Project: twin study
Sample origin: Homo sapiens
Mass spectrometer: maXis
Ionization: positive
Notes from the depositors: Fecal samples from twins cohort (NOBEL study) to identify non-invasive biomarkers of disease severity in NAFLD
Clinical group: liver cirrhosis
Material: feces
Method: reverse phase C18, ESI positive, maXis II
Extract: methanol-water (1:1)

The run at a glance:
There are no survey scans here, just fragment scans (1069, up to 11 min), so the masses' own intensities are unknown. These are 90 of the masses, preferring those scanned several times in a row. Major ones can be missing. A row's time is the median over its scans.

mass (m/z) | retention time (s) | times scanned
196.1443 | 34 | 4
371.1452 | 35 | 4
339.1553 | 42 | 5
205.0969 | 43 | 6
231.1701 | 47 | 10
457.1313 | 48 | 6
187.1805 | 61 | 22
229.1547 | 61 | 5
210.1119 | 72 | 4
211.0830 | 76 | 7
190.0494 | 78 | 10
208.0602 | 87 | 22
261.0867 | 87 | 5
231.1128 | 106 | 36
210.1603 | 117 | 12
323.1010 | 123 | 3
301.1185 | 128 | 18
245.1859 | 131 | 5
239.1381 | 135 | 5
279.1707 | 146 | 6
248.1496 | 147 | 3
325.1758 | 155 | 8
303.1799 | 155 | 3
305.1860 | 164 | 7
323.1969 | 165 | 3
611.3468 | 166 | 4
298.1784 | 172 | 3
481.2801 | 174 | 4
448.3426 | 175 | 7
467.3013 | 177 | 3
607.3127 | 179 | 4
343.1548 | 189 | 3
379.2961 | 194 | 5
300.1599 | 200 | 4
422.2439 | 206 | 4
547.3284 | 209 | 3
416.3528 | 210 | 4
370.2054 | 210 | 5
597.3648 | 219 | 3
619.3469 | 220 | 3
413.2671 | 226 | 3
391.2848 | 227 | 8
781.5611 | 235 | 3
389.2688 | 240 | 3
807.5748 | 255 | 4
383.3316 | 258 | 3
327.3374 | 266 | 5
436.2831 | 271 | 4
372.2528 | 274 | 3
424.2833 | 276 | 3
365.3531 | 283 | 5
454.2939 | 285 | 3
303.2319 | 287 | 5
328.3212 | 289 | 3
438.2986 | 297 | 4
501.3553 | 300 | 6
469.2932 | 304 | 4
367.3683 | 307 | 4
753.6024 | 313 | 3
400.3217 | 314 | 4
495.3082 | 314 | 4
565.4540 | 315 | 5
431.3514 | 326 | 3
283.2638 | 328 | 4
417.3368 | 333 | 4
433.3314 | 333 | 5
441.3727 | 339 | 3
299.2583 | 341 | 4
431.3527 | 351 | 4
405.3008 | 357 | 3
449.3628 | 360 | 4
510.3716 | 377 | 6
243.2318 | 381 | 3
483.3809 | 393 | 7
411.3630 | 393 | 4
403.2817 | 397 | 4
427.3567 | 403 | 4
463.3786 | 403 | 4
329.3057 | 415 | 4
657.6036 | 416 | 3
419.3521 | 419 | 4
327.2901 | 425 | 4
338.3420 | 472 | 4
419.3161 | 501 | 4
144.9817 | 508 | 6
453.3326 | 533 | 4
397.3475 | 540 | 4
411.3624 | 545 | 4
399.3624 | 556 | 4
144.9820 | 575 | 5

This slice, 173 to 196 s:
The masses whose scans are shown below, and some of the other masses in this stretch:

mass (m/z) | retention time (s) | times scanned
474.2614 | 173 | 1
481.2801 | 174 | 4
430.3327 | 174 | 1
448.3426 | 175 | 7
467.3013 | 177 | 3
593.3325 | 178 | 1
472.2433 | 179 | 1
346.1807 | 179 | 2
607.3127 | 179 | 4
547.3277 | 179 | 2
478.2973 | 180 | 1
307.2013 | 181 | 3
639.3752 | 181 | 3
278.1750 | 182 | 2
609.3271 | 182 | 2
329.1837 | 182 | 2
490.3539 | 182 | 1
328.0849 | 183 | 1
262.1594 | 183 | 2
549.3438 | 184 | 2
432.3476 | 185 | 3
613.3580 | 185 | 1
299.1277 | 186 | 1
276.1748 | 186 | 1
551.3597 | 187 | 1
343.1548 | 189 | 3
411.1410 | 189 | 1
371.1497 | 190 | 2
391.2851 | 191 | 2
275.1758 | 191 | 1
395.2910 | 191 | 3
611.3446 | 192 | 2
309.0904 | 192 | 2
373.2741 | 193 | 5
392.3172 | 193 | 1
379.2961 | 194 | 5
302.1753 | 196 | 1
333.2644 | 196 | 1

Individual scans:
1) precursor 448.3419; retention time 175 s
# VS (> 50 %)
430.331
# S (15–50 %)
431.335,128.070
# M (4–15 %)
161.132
The ion is C27H46NO4+. Confidence 1.00. Likely class: Steroids and steroid derivatives.
Fragment ions: m/z 430.331 C27H44NO3+ loss of H2O; m/z 161.132 C12H17+; m/z 128.070 C6H10NO2+

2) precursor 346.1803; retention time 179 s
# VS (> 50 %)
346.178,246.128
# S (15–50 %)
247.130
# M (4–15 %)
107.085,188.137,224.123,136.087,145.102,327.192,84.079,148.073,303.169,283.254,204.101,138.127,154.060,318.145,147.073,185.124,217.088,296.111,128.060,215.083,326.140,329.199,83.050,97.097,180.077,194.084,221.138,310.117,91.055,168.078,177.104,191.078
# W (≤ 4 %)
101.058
Best ion formula, uncertain: C23H24NO2+. Confidence 0.57.
Fragment ions: m/z 346.178 precursor; m/z 246.128 C18H16N+; m/z 204.101 C12H14NO2+; m/z 145.102 C11H13+; m/z 138.127 C9H16N+; m/z 107.085 C8H11+; m/z 91.055 C7H7+; m/z 83.050 C5H7O+

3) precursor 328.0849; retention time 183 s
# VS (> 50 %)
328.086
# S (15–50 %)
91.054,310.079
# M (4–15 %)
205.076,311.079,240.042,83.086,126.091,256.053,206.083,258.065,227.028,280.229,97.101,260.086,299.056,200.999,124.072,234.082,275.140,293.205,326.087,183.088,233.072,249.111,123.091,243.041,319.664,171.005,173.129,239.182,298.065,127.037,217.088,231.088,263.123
Fragments with one fitting formula: 126.091 C7H12NO+, 97.101 C7H13+, 91.054 C7H7+, 83.086 C6H11+.

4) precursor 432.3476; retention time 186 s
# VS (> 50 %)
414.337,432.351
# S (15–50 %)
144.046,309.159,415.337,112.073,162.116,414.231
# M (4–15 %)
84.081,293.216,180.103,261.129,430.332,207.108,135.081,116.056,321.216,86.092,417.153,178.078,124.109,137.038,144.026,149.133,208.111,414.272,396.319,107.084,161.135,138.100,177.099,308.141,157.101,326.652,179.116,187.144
Neutral losses: H2O to 414.337. Fragments with one fitting formula: 157.101 C12H13+.

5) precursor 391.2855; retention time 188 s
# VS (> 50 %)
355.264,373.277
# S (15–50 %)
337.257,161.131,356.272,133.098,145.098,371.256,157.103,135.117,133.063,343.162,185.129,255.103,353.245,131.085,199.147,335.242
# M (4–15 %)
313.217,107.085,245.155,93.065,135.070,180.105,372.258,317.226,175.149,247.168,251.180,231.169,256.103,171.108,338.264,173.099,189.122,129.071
Best ion formula, uncertain: C24H39O4+.

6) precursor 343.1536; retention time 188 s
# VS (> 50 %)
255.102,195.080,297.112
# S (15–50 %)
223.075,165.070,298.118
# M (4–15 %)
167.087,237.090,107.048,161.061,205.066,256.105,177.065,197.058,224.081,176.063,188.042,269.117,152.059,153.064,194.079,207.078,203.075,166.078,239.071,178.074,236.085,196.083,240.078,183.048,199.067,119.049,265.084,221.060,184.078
Ion C20H23O5+, likely [M+H]+ of C20H22O5; structure open. Confidence 0.82.
Fragment ions: m/z 298.118 C18H18O4+•; m/z 297.112 C18H17O4+ loss of C2H6O; m/z 269.117 C17H17O3+ loss of C3H6O2; m/z 265.084 C17H13O3+; m/z 237.090 C16H13O2+; m/z 223.075 C15H11O2+; m/z 195.080 C14H11O+; m/z 165.070 C13H9+; m/z 119.049 C8H7O+; m/z 107.048 C7H7O+

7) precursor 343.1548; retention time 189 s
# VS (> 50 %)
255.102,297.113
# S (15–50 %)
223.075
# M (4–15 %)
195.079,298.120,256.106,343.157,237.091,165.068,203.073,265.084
Ion C20H23O5+, likely [M+H]+ of C20H22O5; structure open.

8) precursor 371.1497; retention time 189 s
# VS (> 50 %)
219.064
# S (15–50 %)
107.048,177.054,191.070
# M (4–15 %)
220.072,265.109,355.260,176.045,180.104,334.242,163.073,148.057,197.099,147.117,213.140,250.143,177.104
Best ion formula, uncertain: C21H23O6+. Confidence 0.85.
Fragment ions: m/z 220.072 C12H12O4+•; m/z 219.064 C12H11O4+; m/z 191.070 C11H11O3+; m/z 177.054 C10H9O3+; m/z 147.117 C11H15+; m/z 107.048 C7H7O+

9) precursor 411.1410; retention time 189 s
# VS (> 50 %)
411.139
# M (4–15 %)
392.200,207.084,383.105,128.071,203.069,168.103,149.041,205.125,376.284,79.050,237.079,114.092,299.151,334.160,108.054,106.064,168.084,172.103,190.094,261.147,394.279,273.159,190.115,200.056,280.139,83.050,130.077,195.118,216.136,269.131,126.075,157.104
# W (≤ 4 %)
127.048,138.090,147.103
Best ion formula, uncertain: C21H24NaO7+. This ion alone may not settle the call.

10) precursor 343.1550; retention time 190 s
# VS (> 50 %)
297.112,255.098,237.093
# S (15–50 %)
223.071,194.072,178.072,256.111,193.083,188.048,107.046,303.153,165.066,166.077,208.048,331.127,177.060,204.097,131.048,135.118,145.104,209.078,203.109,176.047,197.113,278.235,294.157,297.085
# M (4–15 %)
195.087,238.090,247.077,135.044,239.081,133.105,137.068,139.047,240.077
The ion is C20H23O5+. This scan alone may not settle the call. Much of the strong signal is not assigned to this ion.

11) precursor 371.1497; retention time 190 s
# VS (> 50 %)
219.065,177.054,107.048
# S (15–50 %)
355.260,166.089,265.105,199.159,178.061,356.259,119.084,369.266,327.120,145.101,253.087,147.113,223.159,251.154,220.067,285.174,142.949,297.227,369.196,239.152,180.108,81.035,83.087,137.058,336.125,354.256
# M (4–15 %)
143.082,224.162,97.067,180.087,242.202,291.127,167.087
Best ion formula, uncertain: C21H23O6+. This scan alone may not settle the call. Much of the strong signal is not assigned to this ion.

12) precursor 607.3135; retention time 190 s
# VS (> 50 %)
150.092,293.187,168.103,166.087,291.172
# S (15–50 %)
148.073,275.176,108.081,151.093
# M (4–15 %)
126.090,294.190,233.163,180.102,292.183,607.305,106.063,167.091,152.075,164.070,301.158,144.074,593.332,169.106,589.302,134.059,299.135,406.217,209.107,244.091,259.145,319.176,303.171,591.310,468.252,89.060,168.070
Ion C33H43N4O7+, likely [M+H]+ of C33H42N4O7; structure open. Confidence 0.71.
Fragment ions: m/z 607.305 precursor; m/z 589.302 C33H41N4O6+ loss of H2O; m/z 468.252 C31H34NO3+; m/z 319.176 C16H23N4O3+; m/z 301.158 C22H21O+; m/z 293.187 C19H23N3+•; m/z 291.172 C19H21N3+•; m/z 209.107 C14H13N2+; m/z 180.102 C10H14NO2+; m/z 166.087 C9H12NO2+; m/z 164.070 C9H10NO2+; m/z 150.092 C9H12NO+; m/z 134.059 C8H8NO+; m/z 126.090 C7H12NO+; m/z 108.081 C7H10N+

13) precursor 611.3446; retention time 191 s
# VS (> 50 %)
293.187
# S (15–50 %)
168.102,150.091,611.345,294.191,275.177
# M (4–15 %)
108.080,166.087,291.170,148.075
Best ion formula, uncertain: C33H47N4O7+. Confidence 0.82.
Fragment ions: m/z 611.345 precursor; m/z 293.187 C19H23N3+•; m/z 291.170 C16H23N2O3+; m/z 168.102 C9H14NO2+; m/z 166.087 C9H12NO2+; m/z 150.091 C9H12NO+; m/z 148.075 C9H10NO+; m/z 108.080 C7H10N+

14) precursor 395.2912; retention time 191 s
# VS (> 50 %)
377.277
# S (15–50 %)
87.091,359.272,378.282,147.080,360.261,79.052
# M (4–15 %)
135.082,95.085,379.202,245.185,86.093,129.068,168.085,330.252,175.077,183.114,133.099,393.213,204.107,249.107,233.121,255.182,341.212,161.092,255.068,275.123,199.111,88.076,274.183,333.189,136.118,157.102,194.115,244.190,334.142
Fragments with one fitting formula: 95.085 C7H11+, 88.076 C4H10NO+, 87.091 C4H11N2+.

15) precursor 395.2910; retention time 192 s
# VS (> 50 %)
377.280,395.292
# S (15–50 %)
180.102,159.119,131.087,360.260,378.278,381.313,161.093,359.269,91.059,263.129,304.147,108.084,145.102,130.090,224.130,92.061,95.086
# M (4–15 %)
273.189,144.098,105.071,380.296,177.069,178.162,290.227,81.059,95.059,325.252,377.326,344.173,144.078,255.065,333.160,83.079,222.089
Neutral losses: H2O to 377.280, 2 H2O to 359.269. Fragments with one fitting formula: 95.086 C7H11+.

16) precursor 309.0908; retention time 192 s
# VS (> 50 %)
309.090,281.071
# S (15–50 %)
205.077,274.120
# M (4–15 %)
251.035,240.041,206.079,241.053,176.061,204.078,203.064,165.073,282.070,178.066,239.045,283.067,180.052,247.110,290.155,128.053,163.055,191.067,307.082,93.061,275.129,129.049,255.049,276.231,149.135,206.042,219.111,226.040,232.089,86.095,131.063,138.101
[M+H]+ of C17H13ClN4; best candidate, uncertain: alprazolam, Cc1nnc2n1-c1ccc(Cl)cc1C(c1ccccc1)=NC2.

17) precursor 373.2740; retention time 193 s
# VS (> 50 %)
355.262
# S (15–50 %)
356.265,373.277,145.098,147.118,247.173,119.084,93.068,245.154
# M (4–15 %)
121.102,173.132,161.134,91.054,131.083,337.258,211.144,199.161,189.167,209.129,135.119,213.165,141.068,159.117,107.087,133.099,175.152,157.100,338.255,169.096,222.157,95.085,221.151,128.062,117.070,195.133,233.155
The ion is C24H37O3+.

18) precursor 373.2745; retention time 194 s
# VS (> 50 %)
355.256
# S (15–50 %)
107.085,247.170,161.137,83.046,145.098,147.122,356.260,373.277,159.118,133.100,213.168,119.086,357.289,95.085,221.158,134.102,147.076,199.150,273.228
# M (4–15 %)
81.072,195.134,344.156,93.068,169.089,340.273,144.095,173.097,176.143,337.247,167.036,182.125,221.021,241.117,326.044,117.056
Best ion formula, uncertain: C24H37O3+. Much of the strong signal is not assigned to this ion.

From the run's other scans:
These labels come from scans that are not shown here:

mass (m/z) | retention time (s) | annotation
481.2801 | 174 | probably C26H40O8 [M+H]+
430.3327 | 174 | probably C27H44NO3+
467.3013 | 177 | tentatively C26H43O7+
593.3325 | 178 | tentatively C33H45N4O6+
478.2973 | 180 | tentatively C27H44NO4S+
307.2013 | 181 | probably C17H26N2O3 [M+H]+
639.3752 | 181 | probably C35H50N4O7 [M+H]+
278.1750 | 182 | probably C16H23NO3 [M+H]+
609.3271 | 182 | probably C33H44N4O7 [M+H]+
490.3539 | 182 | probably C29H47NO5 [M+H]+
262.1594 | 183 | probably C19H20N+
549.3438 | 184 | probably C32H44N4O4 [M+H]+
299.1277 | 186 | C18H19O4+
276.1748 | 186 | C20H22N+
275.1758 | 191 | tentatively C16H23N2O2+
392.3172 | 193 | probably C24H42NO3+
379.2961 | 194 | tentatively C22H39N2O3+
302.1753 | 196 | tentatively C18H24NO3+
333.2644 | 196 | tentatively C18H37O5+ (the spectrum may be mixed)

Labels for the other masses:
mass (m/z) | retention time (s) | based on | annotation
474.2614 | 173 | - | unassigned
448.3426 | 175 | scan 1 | C27H46NO4+
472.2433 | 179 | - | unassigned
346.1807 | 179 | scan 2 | tentatively C23H24NO2+
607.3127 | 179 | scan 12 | probably C33H42N4O7 [M+H]+
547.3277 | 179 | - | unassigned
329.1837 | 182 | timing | probably [M+Na]+ of the molecule that gives 307.2013 (C17H26N2O3)
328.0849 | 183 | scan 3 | unassigned
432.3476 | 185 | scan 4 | unassigned
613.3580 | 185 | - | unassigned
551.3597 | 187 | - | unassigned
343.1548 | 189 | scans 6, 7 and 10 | probably C20H22O5 [M+H]+
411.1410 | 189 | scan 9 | tentatively C21H24NaO7+
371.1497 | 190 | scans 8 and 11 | tentatively C21H23O6+
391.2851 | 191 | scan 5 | tentatively C24H39O4+
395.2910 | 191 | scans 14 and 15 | unassigned
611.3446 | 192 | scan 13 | tentatively C33H47N4O7+
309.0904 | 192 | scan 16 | tentatively alprazolam, C17H13ClN4 [M+H]+
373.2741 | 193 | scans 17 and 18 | probably C24H37O3+

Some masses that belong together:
- At 181 s, 2 masses probably come from one molecule, C17H26N2O3: 307.2013 [M+H]+ and 329.1837 [M+Na]+.